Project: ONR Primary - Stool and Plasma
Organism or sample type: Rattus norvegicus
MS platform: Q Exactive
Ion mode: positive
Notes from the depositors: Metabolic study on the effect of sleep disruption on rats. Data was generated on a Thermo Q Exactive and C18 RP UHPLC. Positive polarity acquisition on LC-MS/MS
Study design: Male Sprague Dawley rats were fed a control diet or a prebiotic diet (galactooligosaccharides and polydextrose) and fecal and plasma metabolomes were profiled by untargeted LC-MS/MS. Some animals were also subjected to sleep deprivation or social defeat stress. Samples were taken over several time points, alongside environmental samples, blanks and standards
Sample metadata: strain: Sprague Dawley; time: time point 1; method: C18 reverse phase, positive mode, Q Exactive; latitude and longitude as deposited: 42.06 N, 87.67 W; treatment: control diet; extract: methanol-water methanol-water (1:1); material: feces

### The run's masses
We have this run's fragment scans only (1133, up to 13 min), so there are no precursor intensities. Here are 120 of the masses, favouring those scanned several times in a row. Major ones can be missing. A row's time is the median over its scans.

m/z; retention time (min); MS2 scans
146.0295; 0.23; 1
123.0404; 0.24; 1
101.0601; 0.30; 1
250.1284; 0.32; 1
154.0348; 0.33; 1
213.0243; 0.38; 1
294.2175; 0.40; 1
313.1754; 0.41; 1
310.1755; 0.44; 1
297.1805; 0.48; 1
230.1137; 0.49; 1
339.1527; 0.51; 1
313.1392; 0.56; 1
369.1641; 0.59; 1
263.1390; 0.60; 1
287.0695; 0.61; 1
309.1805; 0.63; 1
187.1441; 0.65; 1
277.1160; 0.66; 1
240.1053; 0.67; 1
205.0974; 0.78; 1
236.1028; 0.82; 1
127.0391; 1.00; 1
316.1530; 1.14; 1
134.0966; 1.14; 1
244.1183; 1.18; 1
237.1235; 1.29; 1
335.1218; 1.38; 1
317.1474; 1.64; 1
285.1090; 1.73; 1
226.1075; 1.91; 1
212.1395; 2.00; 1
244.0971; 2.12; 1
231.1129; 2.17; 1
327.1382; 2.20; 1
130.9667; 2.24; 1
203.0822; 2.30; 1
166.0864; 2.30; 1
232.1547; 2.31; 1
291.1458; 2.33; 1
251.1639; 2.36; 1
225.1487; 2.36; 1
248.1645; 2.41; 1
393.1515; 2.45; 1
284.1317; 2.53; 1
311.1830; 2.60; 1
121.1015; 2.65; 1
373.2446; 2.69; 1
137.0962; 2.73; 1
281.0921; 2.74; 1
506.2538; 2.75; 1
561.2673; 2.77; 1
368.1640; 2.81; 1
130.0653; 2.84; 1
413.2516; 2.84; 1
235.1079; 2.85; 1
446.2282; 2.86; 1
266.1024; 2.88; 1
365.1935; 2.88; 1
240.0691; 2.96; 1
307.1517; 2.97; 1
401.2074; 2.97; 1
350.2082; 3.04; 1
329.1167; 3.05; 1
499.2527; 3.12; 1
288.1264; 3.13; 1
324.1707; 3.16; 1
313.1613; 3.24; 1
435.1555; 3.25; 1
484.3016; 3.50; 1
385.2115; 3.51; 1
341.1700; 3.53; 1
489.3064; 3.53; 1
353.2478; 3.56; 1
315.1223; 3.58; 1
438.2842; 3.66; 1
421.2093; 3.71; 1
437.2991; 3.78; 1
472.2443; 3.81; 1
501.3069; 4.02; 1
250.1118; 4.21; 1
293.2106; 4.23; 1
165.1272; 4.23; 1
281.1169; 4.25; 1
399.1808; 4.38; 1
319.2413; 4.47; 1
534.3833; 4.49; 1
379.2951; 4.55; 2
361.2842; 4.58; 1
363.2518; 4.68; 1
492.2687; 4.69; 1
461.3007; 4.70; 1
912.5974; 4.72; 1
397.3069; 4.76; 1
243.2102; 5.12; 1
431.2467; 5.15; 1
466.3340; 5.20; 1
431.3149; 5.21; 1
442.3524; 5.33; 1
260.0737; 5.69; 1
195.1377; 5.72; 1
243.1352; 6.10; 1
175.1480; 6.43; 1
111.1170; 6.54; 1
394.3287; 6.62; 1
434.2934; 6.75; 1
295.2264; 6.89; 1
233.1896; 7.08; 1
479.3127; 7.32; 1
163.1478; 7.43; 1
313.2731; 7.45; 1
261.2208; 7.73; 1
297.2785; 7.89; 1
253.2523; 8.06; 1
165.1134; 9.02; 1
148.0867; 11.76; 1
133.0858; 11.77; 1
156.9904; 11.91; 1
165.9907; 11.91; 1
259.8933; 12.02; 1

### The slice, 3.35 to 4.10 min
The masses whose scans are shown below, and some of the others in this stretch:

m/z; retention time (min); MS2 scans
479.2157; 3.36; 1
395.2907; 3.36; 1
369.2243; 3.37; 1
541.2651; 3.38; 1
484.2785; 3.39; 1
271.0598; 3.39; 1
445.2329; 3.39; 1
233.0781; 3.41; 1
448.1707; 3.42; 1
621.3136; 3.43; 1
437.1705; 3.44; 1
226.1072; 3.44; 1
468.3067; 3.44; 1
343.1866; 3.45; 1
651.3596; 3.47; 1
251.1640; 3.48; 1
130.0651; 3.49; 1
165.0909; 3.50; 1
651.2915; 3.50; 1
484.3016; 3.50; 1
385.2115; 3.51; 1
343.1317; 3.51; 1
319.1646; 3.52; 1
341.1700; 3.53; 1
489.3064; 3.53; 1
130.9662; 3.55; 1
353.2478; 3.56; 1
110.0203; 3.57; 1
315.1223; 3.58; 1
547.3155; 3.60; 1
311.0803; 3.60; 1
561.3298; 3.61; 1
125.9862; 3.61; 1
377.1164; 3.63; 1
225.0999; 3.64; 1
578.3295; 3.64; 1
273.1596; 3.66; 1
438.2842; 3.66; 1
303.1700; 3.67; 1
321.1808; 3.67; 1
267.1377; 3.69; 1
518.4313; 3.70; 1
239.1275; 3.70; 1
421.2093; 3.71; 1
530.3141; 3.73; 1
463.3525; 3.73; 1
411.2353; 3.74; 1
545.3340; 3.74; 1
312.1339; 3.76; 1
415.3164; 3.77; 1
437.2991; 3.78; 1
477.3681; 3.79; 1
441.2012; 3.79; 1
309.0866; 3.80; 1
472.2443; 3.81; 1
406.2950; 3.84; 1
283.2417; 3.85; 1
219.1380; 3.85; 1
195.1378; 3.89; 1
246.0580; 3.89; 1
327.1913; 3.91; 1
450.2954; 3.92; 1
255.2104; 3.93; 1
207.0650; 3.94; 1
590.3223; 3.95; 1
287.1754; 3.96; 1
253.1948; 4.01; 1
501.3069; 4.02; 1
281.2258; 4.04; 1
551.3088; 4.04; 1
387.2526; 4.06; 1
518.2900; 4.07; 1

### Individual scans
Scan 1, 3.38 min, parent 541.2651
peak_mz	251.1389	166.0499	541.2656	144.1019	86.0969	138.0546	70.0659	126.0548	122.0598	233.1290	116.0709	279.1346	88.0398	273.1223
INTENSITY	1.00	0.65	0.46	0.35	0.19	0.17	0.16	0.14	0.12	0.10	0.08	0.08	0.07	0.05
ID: Ranked ion formulas (unconfirmed): C28H37N4O7+ 0.12. Fragments with one fitting formula: 144.1019 C7H14NO2+, 126.0548 C6H8NO2+, 122.0598 C7H8NO+, 116.0709 C5H10NO2+, 88.0398 C3H6NO2+, 86.0969 C5H12N+. Often a marker: 86.0969 (leucine or isoleucine immonium); isomers are possible.

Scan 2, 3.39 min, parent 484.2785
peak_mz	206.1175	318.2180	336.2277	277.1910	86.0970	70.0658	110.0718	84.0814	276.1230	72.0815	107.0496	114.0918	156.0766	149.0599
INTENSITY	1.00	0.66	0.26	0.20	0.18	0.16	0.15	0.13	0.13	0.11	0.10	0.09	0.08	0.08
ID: Ion C27H38N3O5+, likely [M+H]+ of C27H37N3O5; structure open. This scan alone may not settle the call. Estimated probability 0.76.
Fragment ions:
336.2277: C18H30N3O3+ loss of C9H8O2
318.2180: C18H28N3O2+ loss of C9H10O3
277.1910: C16H25N2O2+
276.1230: C15H18NO4+
206.1175: C12H16NO2+
156.0766: C6H10N3O2+
149.0599: C9H9O2+
114.0918: C6H12NO+
110.0718: C5H8N3+
107.0496: C7H7O+
86.0970: C5H12N+
84.0814: C5H10N+
72.0815: C4H10N+
70.0658: C4H8N+
Structure candidates for C27H37N3O5 [M+H]+, most likely first:
CC(=O)NCCCCN(CCCNC(=O)CCc1ccc(O)cc1)C(=O)CCc1ccc(O)cc1, p=46%
something else, p=54%

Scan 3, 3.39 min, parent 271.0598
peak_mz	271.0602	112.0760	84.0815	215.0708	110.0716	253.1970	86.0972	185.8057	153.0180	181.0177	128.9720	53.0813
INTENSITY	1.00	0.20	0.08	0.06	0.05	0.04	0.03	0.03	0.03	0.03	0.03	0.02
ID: Fragments with one fitting formula: 112.0760 C6H10NO+, 110.0716 C5H8N3+, 86.0972 C5H12N+, 84.0815 C5H10N+. Often a marker: 110.0716 (histidine immonium), 86.0972 (leucine or isoleucine immonium), 84.0815 (lysine or pipecolate immonium); isomers are possible.

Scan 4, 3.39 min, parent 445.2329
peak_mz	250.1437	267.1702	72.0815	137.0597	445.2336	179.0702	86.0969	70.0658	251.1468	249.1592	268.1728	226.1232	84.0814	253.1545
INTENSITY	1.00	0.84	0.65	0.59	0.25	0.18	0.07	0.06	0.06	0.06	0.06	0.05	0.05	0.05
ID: [M+H]+ of C24H32N2O6; best candidate, uncertain: JBIR-94, COc1cc(CCC(=O)NCCCCNC(=O)CCc2ccc(O)c(OC)c2)ccc1O. Estimated probability 0.69. Likely class: Phenols.
Fragment ions:
445.2336: precursor
267.1702: C14H23N2O3+ loss of C10H10O3
253.1545: C13H21N2O3+ loss of C11H12O3
250.1437: C14H20NO3+ loss of C10H13NO3
249.1592: C14H21N2O2+ loss of C10H12O4
226.1232: C15H16NO+
179.0702: C10H11O3+
137.0597: C8H9O2+
86.0969: C5H12N+
84.0814: C5H10N+
72.0815: C4H10N+
70.0658: C4H8N+
Structure candidates for C24H32N2O6 [M+H]+, most likely first:
JBIR-94, COc1cc(CCC(=O)NCCCCNC(=O)CCc2ccc(O)c(OC)c2)ccc1O, p=69%
something else, p=31%

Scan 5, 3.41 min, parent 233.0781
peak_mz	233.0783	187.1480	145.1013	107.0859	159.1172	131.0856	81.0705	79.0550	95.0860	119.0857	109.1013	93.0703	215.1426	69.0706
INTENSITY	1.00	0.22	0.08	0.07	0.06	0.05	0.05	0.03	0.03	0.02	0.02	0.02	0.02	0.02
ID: Ion C11H14NaO4+, likely [M+Na]+ of C11H14O4; structure open. Estimated probability 0.83.
Fragment ions:
233.0783: precursor
131.0856: C10H11+ loss of CH3NaO4
119.0857: C9H11+ loss of C2H3NaO4
109.1013: C8H13+ loss of C3HNaO4
107.0859: C8H11+ loss of C3H3NaO4
95.0860: C7H11+ loss of C4H3NaO4
93.0703: C7H9+ loss of C4H5NaO4
81.0705: C6H9+ loss of C5H5NaO4
79.0550: C6H7+ loss of C5H7NaO4
69.0706: C5H9+ loss of C6H5NaO4
Structure candidates for C11H14O4 [M+Na]+, most likely first:
COc1ccc(CCC(=O)O)cc1OC, p=13%
something else, p=87%

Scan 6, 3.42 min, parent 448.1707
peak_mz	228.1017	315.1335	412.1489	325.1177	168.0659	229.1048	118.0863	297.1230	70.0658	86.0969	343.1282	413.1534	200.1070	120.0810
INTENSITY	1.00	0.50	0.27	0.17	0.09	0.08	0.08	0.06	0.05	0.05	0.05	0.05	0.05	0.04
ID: Ranked ion formulas (unconfirmed): C17H32NNaO9P+ 0.20. Fragments with one fitting formula: 168.0659 C8H10NO3+, 118.0863 C5H12NO2+.

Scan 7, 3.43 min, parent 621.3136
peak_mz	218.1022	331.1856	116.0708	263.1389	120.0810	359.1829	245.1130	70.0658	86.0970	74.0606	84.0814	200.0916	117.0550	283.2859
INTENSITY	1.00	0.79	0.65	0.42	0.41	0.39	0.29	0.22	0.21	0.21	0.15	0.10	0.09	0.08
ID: Ion C30H45N4O10+, likely [M+H]+ of C30H44N4O10; structure open. Estimated probability 0.79.
Fragment ions:
359.1829: C16H27N2O7+
283.2859: C16H35N4+
263.1389: C14H19N2O3+
245.1130: C10H17N2O5+
218.1022: C9H16NO5+
200.0916: C9H14NO4+
120.0810: C8H10N+
117.0550: C5H9O3+
116.0708: C5H10NO2+
86.0970: C5H12N+
84.0814: C5H10N+
74.0606: C3H8NO+
70.0658: C4H8N+

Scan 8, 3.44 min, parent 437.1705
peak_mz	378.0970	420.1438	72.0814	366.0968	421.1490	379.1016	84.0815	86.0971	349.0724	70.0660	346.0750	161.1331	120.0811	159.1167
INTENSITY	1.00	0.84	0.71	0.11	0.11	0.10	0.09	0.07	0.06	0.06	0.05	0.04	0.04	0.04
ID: Best ion formula, uncertain: C24H25N2O6+. Estimated probability 0.82.
Fragment ions:
420.1438: C24H22NO6+ loss of NH3
378.0970: C21H16NO6+ loss of C3H9N
366.0968: C20H16NO6+ loss of C4H9N
349.0724: C20H13O6+ loss of C4H12N2
161.1331: C12H17+
86.0971: C5H12N+
84.0815: C5H10N+
72.0814: C4H10N+
70.0660: C4H8N+

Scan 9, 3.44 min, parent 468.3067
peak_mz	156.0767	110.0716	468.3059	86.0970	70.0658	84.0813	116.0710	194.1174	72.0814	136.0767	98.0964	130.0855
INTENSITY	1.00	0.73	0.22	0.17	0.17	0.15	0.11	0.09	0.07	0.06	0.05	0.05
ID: Best ion formula, uncertain: C24H42N3O6+. This scan alone may not settle the call. Estimated probability 0.85.
Fragment ions:
468.3059: precursor
194.1174: C11H16NO2+
156.0767: C6H10N3O2+
136.0767: C8H10NO+
130.0855: C6H12NO2+
116.0710: C5H10NO2+
110.0716: C5H8N3+
98.0964: C6H12N+
86.0970: C5H12N+
84.0813: C5H10N+
72.0814: C4H10N+
70.0658: C4H8N+

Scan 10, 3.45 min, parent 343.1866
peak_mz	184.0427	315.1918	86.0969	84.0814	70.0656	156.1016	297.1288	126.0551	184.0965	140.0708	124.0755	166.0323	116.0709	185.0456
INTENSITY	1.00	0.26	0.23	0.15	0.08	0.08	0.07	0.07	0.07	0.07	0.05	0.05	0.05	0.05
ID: Best ion formula, uncertain: C16H27N2O6+. This scan alone may not settle the call. Some main peaks are unassigned, so the spectrum may be mixed.

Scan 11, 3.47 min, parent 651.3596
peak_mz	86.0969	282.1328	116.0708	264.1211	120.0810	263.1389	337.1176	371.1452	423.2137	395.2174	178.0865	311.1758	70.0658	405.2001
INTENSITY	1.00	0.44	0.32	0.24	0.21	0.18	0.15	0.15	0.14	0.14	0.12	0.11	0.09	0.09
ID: Ion C32H51N4O10+, likely [M+H]+ of C32H50N4O10; structure open. This scan alone may not settle the call. Estimated probability 0.81.
Fragment ions:
423.2137: C21H31N2O7+
395.2174: C20H31N2O6+
371.1452: C16H23N2O8+
337.1176: C19H17N2O4+
311.1758: C19H23N2O2+
282.1328: C12H18N4O4+•
263.1389: C14H19N2O3+
178.0865: C10H12NO2+
120.0810: C8H10N+
116.0708: C5H10NO2+
86.0969: C5H12N+
70.0658: C4H8N+

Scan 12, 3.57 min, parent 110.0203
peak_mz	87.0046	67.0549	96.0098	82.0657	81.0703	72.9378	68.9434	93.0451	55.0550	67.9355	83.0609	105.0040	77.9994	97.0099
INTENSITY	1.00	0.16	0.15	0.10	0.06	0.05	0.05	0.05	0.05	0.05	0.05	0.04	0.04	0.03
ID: Reads as inorganic or metal-containing ion. This scan alone may not settle the call. Estimated probability 0.90.

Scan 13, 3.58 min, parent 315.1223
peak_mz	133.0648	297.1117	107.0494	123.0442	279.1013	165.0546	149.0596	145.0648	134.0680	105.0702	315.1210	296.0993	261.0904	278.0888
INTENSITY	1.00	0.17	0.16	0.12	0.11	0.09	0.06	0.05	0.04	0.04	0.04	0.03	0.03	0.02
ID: Ion C18H19O5+, likely [M+H]+ of C18H18O5; structure open. Estimated probability 0.99. Likely class: Furanoid lignans.
Fragment ions:
315.1210: precursor
297.1117: C18H17O4+ loss of H2O
279.1013: C18H15O3+ loss of 2 H2O
165.0546: C9H9O3+ loss of C9H10O2
149.0596: C9H9O2+ loss of C9H10O3
145.0648: C10H9O+ loss of C8H10O4
133.0648: C9H9O+ loss of C9H10O4
123.0442: C7H7O2+ loss of C11H12O3
107.0494: C7H7O+
105.0702: C8H9+
Structure candidates for C18H18O5 [M+H]+, most likely first:
5-Hydroxyenterolactone, O=C1OCC(Cc2cccc(O)c2)C1Cc1cc(O)cc(O)c1, p=26%
4'-Hydroxyenterolactone, O=C1OCC(Cc2ccc(O)c(O)c2)C1Cc1cccc(O)c1, p=10%
4-Hydroxyenterolactone, O=C1OCC(Cc2cccc(O)c2)C1Cc1ccc(O)c(O)c1, p=8%
6'-Hydroxyenterolactone, O=C1OCC(Cc2cc(O)ccc2O)C1Cc1cccc(O)c1, p=4%
6-Hydroxyenterolactone, O=C1OCC(Cc2cccc(O)c2)C1Cc1cc(O)ccc1O, p=4%
something else, p=48%

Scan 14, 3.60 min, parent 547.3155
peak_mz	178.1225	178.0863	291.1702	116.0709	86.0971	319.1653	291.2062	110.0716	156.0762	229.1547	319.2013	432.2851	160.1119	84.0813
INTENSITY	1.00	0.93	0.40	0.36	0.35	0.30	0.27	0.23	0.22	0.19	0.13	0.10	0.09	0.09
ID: Fragments with one fitting formula: 160.1119 C11H14N+, 116.0709 C5H10NO2+, 110.0716 C5H8N3+, 86.0971 C5H12N+, 84.0813 C5H10N+. Often a marker: 110.0716 (histidine immonium), 86.0971 (leucine or isoleucine immonium); isomers are possible.

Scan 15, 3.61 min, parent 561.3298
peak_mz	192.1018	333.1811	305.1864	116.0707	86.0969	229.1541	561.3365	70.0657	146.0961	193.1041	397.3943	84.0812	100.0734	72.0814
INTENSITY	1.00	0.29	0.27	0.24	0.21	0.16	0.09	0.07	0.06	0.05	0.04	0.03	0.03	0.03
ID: Best ion formula, uncertain: C29H45N4O7+. Estimated probability 0.62.
Fragment ions:
333.1811: C18H25N2O4+
305.1864: C17H25N2O3+
229.1541: C11H21N2O3+
192.1018: C11H14NO2+
146.0961: C10H12N+
116.0707: C5H10NO2+
86.0969: C5H12N+
70.0657: C4H8N+

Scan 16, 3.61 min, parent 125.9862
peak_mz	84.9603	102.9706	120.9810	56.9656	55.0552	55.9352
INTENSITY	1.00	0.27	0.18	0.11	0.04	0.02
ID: Reads as calcium adduct ion (CaC3H4NO2+). Estimated probability 0.65.

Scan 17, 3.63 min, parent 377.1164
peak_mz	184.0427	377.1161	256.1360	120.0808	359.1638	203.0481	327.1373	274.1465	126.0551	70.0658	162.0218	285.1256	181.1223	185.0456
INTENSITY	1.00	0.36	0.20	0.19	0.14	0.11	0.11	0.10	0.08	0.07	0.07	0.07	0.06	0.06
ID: Fragments with one fitting formula: 126.0551 C6H8NO2+, 120.0808 C8H10N+, 70.0658 C4H8N+. Often a marker: 120.0808 (phenylalanine immonium); isomers are possible.

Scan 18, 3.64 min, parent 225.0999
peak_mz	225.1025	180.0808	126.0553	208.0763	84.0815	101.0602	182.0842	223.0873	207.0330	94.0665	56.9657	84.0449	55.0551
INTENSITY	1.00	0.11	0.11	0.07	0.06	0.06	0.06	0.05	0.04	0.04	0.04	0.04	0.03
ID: Best ion formula, uncertain: C14H13N2O+.

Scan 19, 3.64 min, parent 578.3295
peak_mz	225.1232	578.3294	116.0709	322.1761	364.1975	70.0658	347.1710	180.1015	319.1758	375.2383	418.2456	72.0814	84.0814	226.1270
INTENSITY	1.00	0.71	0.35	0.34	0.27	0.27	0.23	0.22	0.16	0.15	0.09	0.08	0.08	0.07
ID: Fragments with one fitting formula: 116.0709 C5H10NO2+, 84.0814 C5H10N+, 72.0814 C4H10N+, 70.0658 C4H8N+. Often a marker: 70.0658 (proline immonium); isomers are possible.

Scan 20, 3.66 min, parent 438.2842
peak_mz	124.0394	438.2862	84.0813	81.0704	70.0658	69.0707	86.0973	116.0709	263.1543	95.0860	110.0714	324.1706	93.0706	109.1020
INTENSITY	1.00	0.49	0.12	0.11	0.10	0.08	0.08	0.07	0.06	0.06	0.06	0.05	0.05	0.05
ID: Best ion formula, uncertain: C24H40NO6+. This spectrum alone may not be enough to confirm it. Estimated probability 0.65.
Fragment ions:
438.2862: precursor
109.1020: C8H13+
95.0860: C7H11+
93.0706: C7H9+
81.0704: C6H9+
69.0707: C5H9+

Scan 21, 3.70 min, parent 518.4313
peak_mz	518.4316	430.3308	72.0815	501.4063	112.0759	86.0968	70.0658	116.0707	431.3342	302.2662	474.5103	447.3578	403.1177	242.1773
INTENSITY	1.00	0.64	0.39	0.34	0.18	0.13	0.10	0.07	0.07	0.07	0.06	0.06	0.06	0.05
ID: Ion C31H56N3O3+, likely [M+H]+ of C31H55N3O3; structure open. Estimated probability 0.95. Likely class: Steroids and steroid derivatives.
Fragment ions:
518.4316: precursor
501.4063: C31H53N2O3+ loss of NH3
447.3578: C27H47N2O3+ loss of C4H9N
430.3308: C27H44NO3+ loss of C4H12N2
116.0707: C5H10NO2+
112.0759: C6H10NO+
86.0968: C5H12N+
72.0815: C4H10N+
70.0658: C4H8N+

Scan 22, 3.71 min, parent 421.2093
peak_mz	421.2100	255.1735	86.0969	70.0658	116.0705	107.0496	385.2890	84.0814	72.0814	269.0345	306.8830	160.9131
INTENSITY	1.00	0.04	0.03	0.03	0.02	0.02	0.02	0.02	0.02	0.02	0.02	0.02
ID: Best ion formula, uncertain: C23H30N2NaO4+. Estimated probability 0.72.
Fragment ions:
421.2100: precursor
116.0705: C5H10NO2+
107.0496: C7H7O+
86.0969: C5H12N+
84.0814: C5H10N+
72.0814: C4H10N+
70.0658: C4H8N+

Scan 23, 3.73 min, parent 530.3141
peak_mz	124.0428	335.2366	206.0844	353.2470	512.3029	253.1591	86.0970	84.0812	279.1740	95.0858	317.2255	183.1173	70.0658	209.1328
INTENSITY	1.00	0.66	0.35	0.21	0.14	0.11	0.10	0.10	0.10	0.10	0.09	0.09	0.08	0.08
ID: Best ion formula, uncertain: C27H48NO7S+. This spectrum alone may not be enough to confirm it. Estimated probability 0.59.
Fragment ions:
512.3029: C27H46NO6S+ loss of H2O
353.2470: C24H33O2+
335.2366: C24H31O+
279.1740: C20H23O+
253.1591: C18H21O+
209.1328: C16H17+
206.0844: C8H16NO3S+
183.1173: C14H15+
124.0428: C3H10NO2S+
95.0858: C7H11+
86.0970: C5H12N+
84.0812: C5H10N+
70.0658: C4H8N+

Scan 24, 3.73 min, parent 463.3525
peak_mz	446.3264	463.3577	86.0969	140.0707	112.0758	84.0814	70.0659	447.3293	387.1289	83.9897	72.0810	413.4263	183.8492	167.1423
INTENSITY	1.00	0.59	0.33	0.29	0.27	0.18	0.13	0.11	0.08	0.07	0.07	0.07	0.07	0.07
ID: Ranked ion formulas (unconfirmed): C27H47N2O4+ 0.95. Assuming C27H47N2O4+: fragment formulas: 446.3264 C27H44NO4+, 140.0707 C7H10NO2+, 112.0758 C6H10NO+, 86.0969 C5H12N+, 84.0814 C5H10N+, 72.0810 C4H10N+, 70.0659 C4H8N+. Precursor loses NH3 to 446.3264.

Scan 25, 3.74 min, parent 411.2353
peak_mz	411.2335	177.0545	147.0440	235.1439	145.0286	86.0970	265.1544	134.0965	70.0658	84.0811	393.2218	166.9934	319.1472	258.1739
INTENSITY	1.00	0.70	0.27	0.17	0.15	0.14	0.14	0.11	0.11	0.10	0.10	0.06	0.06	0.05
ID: Fragments with one fitting formula: 134.0965 C9H12N+, 86.0970 C5H12N+, 84.0811 C5H10N+, 70.0658 C4H8N+. Often a marker: 86.0970 (leucine or isoleucine immonium), 70.0658 (proline immonium); isomers are possible.

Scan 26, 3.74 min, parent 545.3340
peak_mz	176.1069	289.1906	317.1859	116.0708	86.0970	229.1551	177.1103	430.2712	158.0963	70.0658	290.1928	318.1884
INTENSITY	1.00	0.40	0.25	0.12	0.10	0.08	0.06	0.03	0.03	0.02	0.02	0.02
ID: Ion C29H45N4O6+, likely [M+H]+ of C29H44N4O6; structure open. Estimated probability 0.79.
Fragment ions:
317.1859: C18H25N2O3+
289.1906: C17H25N2O2+
229.1551: C11H21N2O3+
176.1069: C11H14NO+
116.0708: C5H10NO2+
86.0970: C5H12N+

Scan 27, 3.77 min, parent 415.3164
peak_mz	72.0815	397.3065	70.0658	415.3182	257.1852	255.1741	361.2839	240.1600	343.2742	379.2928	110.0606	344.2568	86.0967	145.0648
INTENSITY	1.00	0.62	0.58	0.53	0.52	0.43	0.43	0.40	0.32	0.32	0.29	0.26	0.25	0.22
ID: Ion C22H43N2O5+, likely [M+H]+ of C22H42N2O5; structure open. Estimated probability 0.84.
Fragment ions:
415.3182: precursor
397.3065: C22H41N2O4+ loss of H2O
343.2742: C22H35N2O+
240.1600: C13H22NO3+ loss of C9H21NO2
145.0648: C10H9O+
110.0606: C6H8NO+
86.0967: C5H12N+
72.0815: C4H10N+
70.0658: C4H8N+

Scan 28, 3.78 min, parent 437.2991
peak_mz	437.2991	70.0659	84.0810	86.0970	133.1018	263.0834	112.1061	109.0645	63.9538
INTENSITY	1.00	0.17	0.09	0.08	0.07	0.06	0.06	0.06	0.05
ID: Elutes with scan 27, and together they fit one molecule, C22H42N2O5, as [M+H]+ there and [M+Na]+ here. That would make the ion C22H42N2NaO5+.
Fragment ions:
437.2991: precursor
133.1018: C10H13+
109.0645: C7H9O+
86.0970: C5H12N+
84.0810: C5H10N+
70.0659: C4H8N+

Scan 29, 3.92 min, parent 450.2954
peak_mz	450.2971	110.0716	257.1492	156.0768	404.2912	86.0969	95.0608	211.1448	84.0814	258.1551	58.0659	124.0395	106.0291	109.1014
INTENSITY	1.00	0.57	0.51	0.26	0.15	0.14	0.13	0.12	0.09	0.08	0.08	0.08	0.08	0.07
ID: Ion C24H40N3O5+, likely [M+H]+ of C24H39N3O5; structure open. Estimated probability 0.79. Likely class: Carboxylic acids and derivatives.
Fragment ions:
450.2971: precursor
404.2912: C23H38N3O3+ loss of CH2O2
257.1492: C12H21N2O4+ loss of C12H19NO
211.1448: C11H19N2O2+
156.0768: C6H10N3O2+
124.0395: C6H6NO2+
110.0716: C5H8N3+
109.1014: C8H13+
106.0291: C6H4NO+
95.0608: C5H7N2+
86.0969: C5H12N+
84.0814: C5H10N+
58.0659: C3H8N+

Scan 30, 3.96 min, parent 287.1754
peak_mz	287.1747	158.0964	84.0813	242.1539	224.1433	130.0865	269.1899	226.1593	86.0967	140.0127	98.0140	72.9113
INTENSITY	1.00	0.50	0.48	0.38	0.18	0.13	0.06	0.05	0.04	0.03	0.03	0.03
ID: Best ion formula, uncertain: C17H23N2O2+. Estimated probability 0.53.
Fragment ions:
287.1747: precursor
242.1539: C16H20NO+ loss of CH3NO
226.1593: C16H20N+ loss of CH3NO2
224.1433: C16H18N+ loss of CH5NO2
158.0964: C11H12N+ loss of C6H11NO2
130.0865: C6H12NO2+ loss of C11H11N
86.0967: C5H12N+
84.0813: C5H10N+

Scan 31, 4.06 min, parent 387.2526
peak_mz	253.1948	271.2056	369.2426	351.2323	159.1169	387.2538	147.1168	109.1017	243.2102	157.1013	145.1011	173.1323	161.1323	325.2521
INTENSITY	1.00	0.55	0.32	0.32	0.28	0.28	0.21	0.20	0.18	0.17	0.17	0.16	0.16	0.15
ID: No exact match. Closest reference: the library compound, CC1(C(=O)O)CCCC2(C)C1CCC13CC(CCC21)C1(CO)OC31 ([M+H-H2O]+ 317.2111), shifted by +70.0419 (+C4H6O). That gives C24H35O4+. The scaffold is a hypothesis.
Fragment ions:
387.2538: precursor
369.2426: C24H33O3+ loss of H2O
351.2323: C24H31O2+ loss of 2 H2O
271.2056: C19H27O+ loss of C5H8O3
253.1948: C19H25+ loss of C5H10O4
243.2102: C18H27+ loss of C6H8O4
173.1323: C13H17+
159.1169: C12H15+
157.1013: C12H13+
147.1168: C11H15+
145.1011: C11H13+
109.1017: C8H13+

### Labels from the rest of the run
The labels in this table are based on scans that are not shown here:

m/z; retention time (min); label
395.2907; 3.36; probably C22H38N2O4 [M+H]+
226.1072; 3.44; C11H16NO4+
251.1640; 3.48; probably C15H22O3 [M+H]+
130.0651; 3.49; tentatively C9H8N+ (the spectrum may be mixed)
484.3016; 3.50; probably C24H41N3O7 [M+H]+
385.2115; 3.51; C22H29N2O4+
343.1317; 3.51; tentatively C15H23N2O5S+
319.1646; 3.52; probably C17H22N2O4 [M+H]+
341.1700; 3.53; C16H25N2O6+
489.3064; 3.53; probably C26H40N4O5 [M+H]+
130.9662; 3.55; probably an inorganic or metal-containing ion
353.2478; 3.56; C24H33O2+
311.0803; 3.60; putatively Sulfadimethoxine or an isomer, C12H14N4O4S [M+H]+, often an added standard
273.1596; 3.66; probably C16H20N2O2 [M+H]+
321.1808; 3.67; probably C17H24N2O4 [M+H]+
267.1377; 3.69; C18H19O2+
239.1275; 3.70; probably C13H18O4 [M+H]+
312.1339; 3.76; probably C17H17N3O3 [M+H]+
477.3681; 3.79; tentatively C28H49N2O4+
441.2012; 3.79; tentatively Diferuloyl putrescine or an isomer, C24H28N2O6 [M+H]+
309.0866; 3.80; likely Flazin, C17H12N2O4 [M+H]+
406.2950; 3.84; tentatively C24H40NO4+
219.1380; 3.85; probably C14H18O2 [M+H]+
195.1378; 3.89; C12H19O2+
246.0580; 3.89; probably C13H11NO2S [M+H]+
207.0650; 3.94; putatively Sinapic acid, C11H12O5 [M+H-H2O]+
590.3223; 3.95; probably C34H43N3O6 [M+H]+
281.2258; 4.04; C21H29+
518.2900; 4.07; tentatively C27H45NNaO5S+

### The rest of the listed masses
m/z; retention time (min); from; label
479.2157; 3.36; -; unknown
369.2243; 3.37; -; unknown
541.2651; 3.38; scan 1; unknown
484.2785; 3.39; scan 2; probably C27H37N3O5 [M+H]+
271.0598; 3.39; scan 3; unknown
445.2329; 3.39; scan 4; tentatively JBIR-94, C24H32N2O6 [M+H]+
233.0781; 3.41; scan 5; probably C11H14O4 [M+Na]+
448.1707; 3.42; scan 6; unknown
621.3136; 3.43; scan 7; probably C30H44N4O10 [M+H]+
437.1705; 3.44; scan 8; tentatively C24H25N2O6+
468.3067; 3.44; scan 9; tentatively C24H42N3O6+
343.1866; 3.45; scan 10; tentatively C16H27N2O6+ (the spectrum may be mixed)
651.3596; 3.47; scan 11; probably C32H50N4O10 [M+H]+
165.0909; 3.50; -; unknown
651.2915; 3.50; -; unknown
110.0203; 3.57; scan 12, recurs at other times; probably an inorganic or metal-containing ion (perhaps background, or a peak's tail)
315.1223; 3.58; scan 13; probably C18H18O5 [M+H]+
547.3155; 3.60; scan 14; unknown
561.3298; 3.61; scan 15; tentatively C29H45N4O7+
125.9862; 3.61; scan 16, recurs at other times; probably a calcium adduct ion (perhaps background, or a peak's tail)
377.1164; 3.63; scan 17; unknown
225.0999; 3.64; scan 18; tentatively C14H13N2O+
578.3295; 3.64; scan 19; unknown
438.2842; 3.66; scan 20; tentatively C24H40NO6+
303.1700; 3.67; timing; probably [M+H-H2O]+ of the molecule that gives 321.1808 (C17H24N2O4)
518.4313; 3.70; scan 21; probably C31H55N3O3 [M+H]+
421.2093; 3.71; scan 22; tentatively C23H30N2NaO4+
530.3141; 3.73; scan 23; tentatively C27H48NO7S+
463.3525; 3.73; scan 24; unknown
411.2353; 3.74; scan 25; unknown
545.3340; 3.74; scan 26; probably C29H44N4O6 [M+H]+
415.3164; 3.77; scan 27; probably C22H42N2O5 [M+H]+
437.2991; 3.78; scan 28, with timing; probably [M+Na]+ of the molecule that gives 415.3164 (C22H42N2O5)
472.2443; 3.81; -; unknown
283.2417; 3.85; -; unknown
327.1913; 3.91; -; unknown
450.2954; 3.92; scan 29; probably C24H39N3O5 [M+H]+
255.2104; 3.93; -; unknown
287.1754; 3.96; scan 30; tentatively C17H23N2O2+
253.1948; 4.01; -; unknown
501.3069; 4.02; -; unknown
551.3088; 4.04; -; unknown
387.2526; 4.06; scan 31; C24H35O4+

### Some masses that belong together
- At 3.67 min, 2 masses probably come from one molecule, C17H24N2O4: 321.1808 [M+H]+ and 303.1700 [M+H-H2O]+.
- At 3.77 min, 2 masses probably come from one molecule, C22H42N2O5: 415.3164 [M+H]+ and 437.2991 [M+Na]+.